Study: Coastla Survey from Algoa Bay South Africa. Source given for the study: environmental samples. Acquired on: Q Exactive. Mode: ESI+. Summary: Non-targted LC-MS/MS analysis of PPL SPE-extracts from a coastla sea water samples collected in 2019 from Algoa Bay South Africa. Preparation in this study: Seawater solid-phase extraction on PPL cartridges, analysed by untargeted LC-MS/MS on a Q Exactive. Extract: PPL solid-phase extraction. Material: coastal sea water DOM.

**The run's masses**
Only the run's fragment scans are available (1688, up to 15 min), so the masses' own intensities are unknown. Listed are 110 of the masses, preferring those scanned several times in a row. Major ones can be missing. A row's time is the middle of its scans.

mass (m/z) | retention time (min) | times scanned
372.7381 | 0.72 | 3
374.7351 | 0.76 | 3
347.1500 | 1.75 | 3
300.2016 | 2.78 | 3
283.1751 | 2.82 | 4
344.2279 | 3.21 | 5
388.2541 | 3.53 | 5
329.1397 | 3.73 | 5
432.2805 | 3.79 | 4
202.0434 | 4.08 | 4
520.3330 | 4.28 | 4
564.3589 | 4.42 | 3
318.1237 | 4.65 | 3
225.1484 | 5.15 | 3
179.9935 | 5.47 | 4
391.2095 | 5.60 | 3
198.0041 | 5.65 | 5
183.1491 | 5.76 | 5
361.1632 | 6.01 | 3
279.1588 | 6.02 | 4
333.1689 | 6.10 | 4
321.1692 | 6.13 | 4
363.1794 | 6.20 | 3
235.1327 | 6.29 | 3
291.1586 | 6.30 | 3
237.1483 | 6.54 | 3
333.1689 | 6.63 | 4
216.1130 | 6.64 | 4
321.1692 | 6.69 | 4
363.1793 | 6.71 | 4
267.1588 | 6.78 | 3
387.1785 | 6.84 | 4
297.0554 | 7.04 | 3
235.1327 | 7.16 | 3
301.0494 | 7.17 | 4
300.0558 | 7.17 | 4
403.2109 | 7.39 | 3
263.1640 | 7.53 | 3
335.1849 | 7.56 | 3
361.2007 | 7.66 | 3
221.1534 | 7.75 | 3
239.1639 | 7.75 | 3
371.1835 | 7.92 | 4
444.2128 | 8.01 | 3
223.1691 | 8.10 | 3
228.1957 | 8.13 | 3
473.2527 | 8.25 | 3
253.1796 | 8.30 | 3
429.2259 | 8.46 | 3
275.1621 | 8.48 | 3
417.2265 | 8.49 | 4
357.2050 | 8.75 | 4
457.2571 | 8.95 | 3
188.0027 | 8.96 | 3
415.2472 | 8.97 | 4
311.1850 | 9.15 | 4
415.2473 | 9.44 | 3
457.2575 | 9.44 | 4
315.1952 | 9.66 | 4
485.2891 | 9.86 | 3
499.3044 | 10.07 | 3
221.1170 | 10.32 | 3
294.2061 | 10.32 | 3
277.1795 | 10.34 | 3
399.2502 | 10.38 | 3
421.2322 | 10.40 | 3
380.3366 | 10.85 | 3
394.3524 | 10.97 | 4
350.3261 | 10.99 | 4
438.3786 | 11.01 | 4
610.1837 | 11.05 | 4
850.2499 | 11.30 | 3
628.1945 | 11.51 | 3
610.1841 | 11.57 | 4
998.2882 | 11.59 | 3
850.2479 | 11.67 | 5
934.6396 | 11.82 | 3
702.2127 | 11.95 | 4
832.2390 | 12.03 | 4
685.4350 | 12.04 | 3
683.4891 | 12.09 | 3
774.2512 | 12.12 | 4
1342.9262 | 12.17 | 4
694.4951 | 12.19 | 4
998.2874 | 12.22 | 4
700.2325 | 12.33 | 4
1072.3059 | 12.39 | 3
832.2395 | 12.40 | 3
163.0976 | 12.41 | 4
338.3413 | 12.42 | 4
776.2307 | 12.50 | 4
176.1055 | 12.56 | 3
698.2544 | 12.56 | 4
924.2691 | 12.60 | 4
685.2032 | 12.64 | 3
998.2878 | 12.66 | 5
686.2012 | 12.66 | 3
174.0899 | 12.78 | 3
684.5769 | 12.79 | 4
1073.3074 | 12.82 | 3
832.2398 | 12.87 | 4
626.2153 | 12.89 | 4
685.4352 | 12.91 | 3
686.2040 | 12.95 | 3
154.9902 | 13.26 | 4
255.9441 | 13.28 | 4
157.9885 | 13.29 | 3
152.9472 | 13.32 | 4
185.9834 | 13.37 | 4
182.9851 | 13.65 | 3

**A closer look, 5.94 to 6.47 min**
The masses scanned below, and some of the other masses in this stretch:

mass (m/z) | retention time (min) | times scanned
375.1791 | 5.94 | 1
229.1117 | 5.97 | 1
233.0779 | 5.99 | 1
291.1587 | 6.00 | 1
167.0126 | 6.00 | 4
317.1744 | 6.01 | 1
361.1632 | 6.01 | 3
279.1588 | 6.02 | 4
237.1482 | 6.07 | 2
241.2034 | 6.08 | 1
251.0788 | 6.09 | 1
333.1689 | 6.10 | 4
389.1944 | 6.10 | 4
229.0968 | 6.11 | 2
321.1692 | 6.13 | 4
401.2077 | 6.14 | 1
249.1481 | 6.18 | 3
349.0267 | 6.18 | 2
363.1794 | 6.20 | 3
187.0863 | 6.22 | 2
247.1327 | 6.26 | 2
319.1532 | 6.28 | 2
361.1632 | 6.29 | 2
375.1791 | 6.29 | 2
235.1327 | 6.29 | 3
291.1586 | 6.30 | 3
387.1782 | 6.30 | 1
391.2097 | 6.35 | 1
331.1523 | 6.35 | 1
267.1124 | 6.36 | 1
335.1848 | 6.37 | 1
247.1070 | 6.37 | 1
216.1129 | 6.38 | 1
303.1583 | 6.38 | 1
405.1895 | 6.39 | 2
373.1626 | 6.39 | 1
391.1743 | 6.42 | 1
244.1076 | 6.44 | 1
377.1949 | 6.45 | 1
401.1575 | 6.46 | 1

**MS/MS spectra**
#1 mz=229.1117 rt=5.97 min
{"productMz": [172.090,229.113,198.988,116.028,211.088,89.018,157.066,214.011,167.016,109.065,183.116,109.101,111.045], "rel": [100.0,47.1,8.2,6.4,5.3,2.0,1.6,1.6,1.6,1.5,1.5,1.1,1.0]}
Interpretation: [M+H]+ of C9H16N4OS; best candidate, uncertain: Tebuthiuron, CNC(=O)N(C)c1nnc(C(C)(C)C)s1. This spectrum alone may not be enough to confirm it. Estimated probability 0.64.
Chance of each structure for C9H16N4OS [M+H]+: 64% Tebuthiuron, CNC(=O)N(C)c1nnc(C(C)(C)C)s1; 36% something else
Peak formulas, by exact mass: 229.113: precursor; 172.090: C7H14N3S+ (loss of C2H3NO); 116.028: C3H6N3S+

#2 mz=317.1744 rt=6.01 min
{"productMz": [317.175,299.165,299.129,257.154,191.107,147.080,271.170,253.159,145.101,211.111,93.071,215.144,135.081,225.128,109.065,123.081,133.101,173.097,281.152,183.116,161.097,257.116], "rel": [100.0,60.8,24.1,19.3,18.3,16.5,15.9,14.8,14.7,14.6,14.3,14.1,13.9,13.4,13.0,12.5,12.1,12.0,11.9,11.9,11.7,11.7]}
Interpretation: Likely formula C19H24O4 ([M+H]+, ion C19H25O4+). Estimated probability 0.78.
Chance of each structure for C19H24O4 [M+H]+: 6% C=C(C)C1CCC2=CC(CC(C)(O)Cc3ccc(o3)C1)OC2=O; 5% CC12CC(=O)C3C(CCC4=CC(=O)CCC43C)C1CC(O)C2=O; 89% something else
Peak formulas, by exact mass: 317.175: precursor; 299.165: C19H23O3+ (loss of H2O); 271.170: C18H23O2+ (loss of CH2O2); 257.154: C17H21O2+ (loss of C2H4O2); 253.159: C18H21O+ (loss of CH2O2 + H2O); 225.128: C16H17O+ (loss of C3H8O3); 215.144: C15H19O+; 191.107: C12H15O2+; 183.116: C14H15+; 173.097: C12H13O+; 161.097: C11H13O+; 147.080: C10H11O+; 123.081: C8H11O+; 109.065: C7H9O+; 93.071: C7H9+

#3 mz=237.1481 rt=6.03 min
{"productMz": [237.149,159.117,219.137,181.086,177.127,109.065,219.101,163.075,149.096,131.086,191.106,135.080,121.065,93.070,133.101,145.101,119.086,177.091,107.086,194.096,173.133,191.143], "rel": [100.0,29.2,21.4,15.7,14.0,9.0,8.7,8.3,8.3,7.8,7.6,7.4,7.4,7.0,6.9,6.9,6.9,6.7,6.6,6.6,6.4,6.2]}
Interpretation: Likely formula C14H20O3 ([M+H]+, ion C14H21O3+). Estimated probability 0.89.
Peak formulas, by exact mass: 237.149: precursor; 191.143: C13H19O+ (loss of CH2O2); 181.086: C10H13O3+ (loss of C4H8); 177.127: C12H17O+ (loss of C2H4O2); 177.091: C11H13O2+ (loss of C3H8O); 173.133: C13H17+ (loss of CH2O2 + H2O); 163.075: C10H11O2+ (loss of C4H10O); 159.117: C12H15+ (loss of C2H6O3); 149.096: C10H13O+ (loss of C4H8O2); 131.086: C10H11+; 121.065: C8H9O+; 119.086: C9H11+; 109.065: C7H9O+; 107.086: C8H11+; 93.070: C7H9+

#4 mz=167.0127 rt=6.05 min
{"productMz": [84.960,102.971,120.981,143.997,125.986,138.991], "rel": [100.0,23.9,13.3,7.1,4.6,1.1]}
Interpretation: Likely inorganic or metal-containing ion. Estimated probability 0.80.

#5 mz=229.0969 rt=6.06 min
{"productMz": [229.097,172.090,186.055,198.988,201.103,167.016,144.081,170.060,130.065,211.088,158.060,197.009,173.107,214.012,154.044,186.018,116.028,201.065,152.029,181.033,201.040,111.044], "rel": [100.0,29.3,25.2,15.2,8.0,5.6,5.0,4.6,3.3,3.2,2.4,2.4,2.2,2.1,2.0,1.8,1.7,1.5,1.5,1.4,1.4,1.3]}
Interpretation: Ion formula probably C13H13N2O2+.

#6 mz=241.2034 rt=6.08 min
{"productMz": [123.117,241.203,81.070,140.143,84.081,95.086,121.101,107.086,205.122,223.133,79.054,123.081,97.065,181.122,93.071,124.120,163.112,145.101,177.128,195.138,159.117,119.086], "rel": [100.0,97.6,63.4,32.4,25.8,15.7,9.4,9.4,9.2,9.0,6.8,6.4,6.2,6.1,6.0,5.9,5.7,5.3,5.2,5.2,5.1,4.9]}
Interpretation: Fragments with one fitting formula: 140.143 C9H18N+, 84.081 C5H10N+. Possible markers: 84.081 (lysine or pipecolate immonium).

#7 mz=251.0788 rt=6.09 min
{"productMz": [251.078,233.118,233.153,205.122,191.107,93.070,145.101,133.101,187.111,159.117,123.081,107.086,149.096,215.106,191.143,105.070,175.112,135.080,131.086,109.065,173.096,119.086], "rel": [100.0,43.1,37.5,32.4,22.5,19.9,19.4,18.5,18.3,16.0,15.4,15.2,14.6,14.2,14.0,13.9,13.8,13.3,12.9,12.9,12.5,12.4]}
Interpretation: Fragments with one fitting formula: 131.086 C10H11+, 119.086 C9H11+, 109.065 C7H9O+, 105.070 C8H9+, 93.070 C7H9+.

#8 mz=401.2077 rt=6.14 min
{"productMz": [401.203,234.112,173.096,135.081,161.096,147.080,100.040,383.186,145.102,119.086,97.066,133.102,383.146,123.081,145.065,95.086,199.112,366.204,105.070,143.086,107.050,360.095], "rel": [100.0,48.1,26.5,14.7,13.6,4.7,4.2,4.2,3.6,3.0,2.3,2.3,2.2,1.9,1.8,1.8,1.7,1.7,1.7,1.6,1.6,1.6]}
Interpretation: Fragments with one fitting formula: 119.086 C9H11+, 100.040 C4H6NO2+. Candidate ion formulas, none certain: C22H29N2O5+ 0.15.

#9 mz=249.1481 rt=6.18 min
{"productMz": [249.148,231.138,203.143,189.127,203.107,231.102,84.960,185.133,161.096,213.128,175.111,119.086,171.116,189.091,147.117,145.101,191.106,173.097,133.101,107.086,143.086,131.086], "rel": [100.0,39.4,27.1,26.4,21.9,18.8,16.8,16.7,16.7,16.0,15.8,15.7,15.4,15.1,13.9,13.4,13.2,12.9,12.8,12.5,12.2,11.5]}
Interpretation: Likely formula C15H20O3 ([M+H]+, ion C15H21O3+). Estimated probability 0.80. Class: Prenol lipids.
Peak formulas, by exact mass: 249.148: precursor; 231.138: C15H19O2+ (loss of H2O); 213.128: C15H17O+ (loss of 2 H2O); 203.143: C14H19O+ (loss of CH2O2); 203.107: C13H15O2+ (loss of C2H6O); 189.127: C13H17O+ (loss of C2H4O2); 189.091: C12H13O2+ (loss of C3H8O); 185.133: C14H17+ (loss of CH2O2 + H2O); 173.097: C12H13O+ (loss of C3H8O2); 171.116: C13H15+ (loss of C2H6O3); 161.096: C11H13O+ (loss of C4H8O2); 147.117: C11H15+; 143.086: C11H11+; 131.086: C10H11+; 119.086: C9H11+; 107.086: C8H11+

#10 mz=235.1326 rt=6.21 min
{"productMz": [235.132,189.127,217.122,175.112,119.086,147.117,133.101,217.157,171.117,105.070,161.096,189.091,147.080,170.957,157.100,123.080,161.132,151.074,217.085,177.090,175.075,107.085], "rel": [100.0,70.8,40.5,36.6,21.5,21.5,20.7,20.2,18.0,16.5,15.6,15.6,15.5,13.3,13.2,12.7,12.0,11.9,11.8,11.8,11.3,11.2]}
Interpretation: Losses from the precursor: H2O to 217.122, CH2O2 to 189.127, C2H4O2 to 175.112, CH2O2 + H2O to 171.117. Fragments with one fitting formula: 171.117 C13H15+, 147.117 C11H15+, 119.086 C9H11+, 107.085 C8H11+, 105.070 C8H9+.

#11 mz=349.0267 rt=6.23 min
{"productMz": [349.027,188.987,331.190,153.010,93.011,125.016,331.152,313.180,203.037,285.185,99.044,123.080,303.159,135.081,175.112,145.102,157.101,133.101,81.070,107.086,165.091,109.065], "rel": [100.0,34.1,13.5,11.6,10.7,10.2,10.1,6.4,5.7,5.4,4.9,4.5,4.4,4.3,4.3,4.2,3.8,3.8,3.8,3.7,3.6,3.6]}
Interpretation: Likely formula C14H15Cl3N2O2 ([M+H]+, ion C14H16Cl3N2O2+). Estimated probability 0.89.
Peak formulas, by exact mass: 349.027: precursor; 203.037: C11H8ClN2+; 188.987: C8H7Cl2O+; 175.112: C12H15O+; 165.091: C10H13O2+; 157.101: C12H13+; 153.010: C8H6ClO+; 125.016: C7H6Cl+; 123.080: C8H11O+; 109.065: C7H9O+; 107.086: C8H11+; 99.044: C5H7O2+; 93.011: C3H6ClO+; 81.070: C6H9+

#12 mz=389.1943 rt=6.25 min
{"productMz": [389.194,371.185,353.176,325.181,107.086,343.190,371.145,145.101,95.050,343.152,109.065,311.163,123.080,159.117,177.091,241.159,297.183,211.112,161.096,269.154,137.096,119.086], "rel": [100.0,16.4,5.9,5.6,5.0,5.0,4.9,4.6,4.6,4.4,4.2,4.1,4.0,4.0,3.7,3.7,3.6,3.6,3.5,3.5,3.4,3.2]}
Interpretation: Ion formula probably C22H29O6+. A better scan would help confirm this. Estimated probability 0.86.
Chance of each structure for C22H28O6 [M+H]+: 11% Quassin, COC1=CC(C)C2CC3OC(=O)CC4C(C)=C(OC)C(=O)C(C2(C)C1=O)C34C; 5% COC1=CC(C)C2CC3OC(=O)C=C4C(C)C5OCOC5C(C43C)C2(C)C1=O; 84% something else
Peak formulas, by exact mass: 389.194: precursor; 371.185: C22H27O5+ (loss of H2O); 353.176: C22H25O4+ (loss of 2 H2O); 325.181: C21H25O3+ (loss of CH2O2 + H2O); 269.154: C18H21O2+; 241.159: C17H21O+; 211.112: C15H15O+; 177.091: C11H13O2+; 161.096: C11H13O+; 159.117: C12H15+; 137.096: C9H13O+; 123.080: C8H11O+; 119.086: C9H11+; 109.065: C7H9O+; 107.086: C8H11+; 95.050: C6H7O+

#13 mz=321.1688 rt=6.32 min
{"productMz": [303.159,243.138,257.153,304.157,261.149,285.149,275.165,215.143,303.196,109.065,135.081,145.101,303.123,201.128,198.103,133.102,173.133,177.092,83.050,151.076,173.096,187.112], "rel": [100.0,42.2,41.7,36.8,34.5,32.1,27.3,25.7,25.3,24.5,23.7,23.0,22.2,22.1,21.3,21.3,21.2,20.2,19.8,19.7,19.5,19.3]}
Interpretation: Losses from the precursor: H2O to 303.159, 2 H2O to 285.149, C2H4O2 to 261.149, CH2O2 + H2O to 257.153. Fragments with one fitting formula: 173.133 C13H17+, 109.065 C7H9O+, 83.050 C5H7O+.

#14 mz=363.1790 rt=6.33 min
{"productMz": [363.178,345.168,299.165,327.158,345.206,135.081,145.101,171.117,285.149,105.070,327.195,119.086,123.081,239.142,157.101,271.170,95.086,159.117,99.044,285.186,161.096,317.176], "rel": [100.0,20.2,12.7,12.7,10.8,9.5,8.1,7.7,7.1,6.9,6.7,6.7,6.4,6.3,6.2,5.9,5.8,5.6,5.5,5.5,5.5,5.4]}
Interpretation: Losses from the precursor: 2 H2O to 327.158, CH2O2 + H2O to 299.165. Fragments with one fitting formula: 171.117 C13H15+, 159.117 C12H15+, 157.101 C12H13+, 123.081 C8H11O+, 119.086 C9H11+, 105.070 C8H9+, 99.044 C5H7O2+, 95.086 C7H11+.

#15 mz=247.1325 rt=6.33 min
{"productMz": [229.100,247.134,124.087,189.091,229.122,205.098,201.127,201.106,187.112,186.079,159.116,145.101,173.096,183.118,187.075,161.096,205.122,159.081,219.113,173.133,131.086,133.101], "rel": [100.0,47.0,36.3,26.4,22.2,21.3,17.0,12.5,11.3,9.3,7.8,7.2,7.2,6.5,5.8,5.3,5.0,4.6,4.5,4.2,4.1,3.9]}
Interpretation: The ion is C15H19O3+.

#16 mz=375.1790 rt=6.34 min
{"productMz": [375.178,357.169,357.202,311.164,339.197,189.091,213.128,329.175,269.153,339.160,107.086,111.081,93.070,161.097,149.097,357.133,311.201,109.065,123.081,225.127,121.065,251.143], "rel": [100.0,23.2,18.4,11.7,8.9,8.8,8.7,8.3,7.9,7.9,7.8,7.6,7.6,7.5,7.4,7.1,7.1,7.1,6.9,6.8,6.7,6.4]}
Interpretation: Losses from the precursor: H2O to 357.169, CH2O2 to 329.175, CH2O2 + H2O to 311.164, C6H10O5 to 213.128. Fragments with one fitting formula: 149.097 C10H13O+, 123.081 C8H11O+, 111.081 C7H11O+, 109.065 C7H9O+, 107.086 C8H11+, 93.070 C7H9+.

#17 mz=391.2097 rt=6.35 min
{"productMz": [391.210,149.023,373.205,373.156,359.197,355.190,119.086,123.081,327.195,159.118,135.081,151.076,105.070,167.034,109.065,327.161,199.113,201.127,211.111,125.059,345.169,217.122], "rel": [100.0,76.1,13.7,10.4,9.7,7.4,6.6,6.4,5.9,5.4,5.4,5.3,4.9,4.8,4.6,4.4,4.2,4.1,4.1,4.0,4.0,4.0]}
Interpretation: Fragments with one fitting formula: 159.118 C12H15+, 123.081 C8H11O+, 119.086 C9H11+, 109.065 C7H9O+, 105.070 C8H9+.

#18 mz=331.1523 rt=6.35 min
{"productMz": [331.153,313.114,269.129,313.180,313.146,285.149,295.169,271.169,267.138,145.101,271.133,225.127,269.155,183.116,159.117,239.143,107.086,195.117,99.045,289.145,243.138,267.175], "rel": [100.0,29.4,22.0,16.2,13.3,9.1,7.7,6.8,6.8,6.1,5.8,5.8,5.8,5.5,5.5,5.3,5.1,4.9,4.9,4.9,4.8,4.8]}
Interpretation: Losses from the precursor: C2H4O2 to 271.133, CH2O2 + H2O to 267.138. Fragments with one fitting formula: 159.117 C12H15+, 107.086 C8H11+, 99.045 C5H7O2+.

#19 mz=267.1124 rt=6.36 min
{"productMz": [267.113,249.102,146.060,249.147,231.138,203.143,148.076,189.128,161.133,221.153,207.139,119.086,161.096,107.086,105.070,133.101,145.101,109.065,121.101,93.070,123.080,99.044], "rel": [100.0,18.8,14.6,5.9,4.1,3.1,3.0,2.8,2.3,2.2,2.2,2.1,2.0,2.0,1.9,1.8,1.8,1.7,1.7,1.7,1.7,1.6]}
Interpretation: Likely formula C16H14N2O2 ([M+H]+, ion C16H15N2O2+).

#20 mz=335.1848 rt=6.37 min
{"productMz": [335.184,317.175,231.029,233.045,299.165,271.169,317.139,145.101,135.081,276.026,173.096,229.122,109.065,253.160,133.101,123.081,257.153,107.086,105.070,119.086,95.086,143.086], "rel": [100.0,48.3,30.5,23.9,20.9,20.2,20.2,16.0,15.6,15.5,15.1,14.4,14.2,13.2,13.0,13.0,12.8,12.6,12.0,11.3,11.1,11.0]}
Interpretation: Losses from the precursor: H2O to 317.175, 2 H2O to 299.165, CH2O2 + H2O to 271.169. Fragments with one fitting formula: 143.086 C11H11+, 123.081 C8H11O+, 119.086 C9H11+, 109.065 C7H9O+, 107.086 C8H11+, 105.070 C8H9+, 95.086 C7H11+.

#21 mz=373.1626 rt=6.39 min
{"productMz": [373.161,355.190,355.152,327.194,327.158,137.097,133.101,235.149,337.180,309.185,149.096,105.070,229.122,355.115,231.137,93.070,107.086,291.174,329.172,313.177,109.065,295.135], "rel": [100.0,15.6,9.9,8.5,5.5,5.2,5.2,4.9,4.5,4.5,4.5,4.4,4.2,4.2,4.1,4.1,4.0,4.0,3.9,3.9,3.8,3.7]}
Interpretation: Ion formula probably C19H26NaO6+. This ion alone may not settle the call. Estimated probability 0.85.
Peak formulas, by exact mass: 373.161: precursor; 355.152: C19H24NaO5+ (loss of H2O); 327.158: C18H24NaO4+ (loss of CH2O2); 235.149: C18H19+; 231.137: C13H20NaO2+; 229.122: C15H17O2+; 149.096: C10H13O+; 137.097: C9H13O+; 109.065: C7H9O+; 107.086: C8H11+; 105.070: C8H9+; 93.070: C7H9+

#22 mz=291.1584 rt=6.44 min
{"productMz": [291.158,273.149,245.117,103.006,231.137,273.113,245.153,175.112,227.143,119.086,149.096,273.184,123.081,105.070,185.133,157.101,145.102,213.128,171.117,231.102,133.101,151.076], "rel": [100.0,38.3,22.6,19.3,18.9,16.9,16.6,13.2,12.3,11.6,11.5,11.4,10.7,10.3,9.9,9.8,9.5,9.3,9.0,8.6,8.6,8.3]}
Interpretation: Losses from the precursor: H2O to 273.149, C2H6O to 245.117, CH2O2 + H2O to 227.143. Fragments with one fitting formula: 171.117 C13H15+, 157.101 C12H13+, 149.096 C10H13O+, 123.081 C8H11O+, 119.086 C9H11+, 105.070 C8H9+.

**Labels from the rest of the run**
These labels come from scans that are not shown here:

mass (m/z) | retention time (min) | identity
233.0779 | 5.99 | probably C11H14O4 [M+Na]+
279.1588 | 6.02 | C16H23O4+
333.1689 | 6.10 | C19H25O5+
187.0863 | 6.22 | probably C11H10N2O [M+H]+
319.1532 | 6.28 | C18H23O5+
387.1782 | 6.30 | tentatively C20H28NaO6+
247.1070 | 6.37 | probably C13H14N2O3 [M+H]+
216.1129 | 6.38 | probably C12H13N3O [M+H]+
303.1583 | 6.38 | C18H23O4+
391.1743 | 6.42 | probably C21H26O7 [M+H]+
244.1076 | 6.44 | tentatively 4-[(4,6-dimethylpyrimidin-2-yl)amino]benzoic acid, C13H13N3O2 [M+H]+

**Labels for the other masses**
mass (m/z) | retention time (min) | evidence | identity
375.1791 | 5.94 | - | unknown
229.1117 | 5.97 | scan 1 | tentatively Tebuthiuron, C9H16N4OS [M+H]+
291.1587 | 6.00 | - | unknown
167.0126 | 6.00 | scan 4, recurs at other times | probably an inorganic or metal-containing ion (perhaps background, or a peak's tail)
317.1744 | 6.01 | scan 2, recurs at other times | probably C19H24O4 [M+H]+ (perhaps background, or a peak's tail)
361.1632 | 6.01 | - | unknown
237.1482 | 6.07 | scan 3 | probably C14H20O3 [M+H]+
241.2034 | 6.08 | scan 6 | unknown
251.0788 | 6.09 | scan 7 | unknown
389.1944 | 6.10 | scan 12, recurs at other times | tentatively C22H29O6+ (perhaps background, or a peak's tail)
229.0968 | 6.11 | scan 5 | tentatively C13H13N2O2+
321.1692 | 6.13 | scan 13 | unknown
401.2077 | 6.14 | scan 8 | unknown
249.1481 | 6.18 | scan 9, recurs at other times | probably C15H20O3 [M+H]+ (perhaps background, or a peak's tail)
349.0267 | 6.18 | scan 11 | probably C14H15Cl3N2O2 [M+H]+
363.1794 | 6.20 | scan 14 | unknown
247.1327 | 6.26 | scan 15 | probably C15H19O3+
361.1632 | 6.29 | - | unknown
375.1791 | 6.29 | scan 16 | unknown
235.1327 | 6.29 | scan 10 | unknown
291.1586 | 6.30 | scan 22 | unknown
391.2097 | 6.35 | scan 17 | unknown
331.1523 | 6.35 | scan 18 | unknown
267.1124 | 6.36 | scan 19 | probably C16H14N2O2 [M+H]+
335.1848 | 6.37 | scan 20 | unknown
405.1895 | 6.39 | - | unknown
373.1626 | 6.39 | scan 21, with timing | tentatively C19H26NaO6+, though it may just be [M+H-H2O]+ of the molecule that gives 391.1743 (C21H26O7)
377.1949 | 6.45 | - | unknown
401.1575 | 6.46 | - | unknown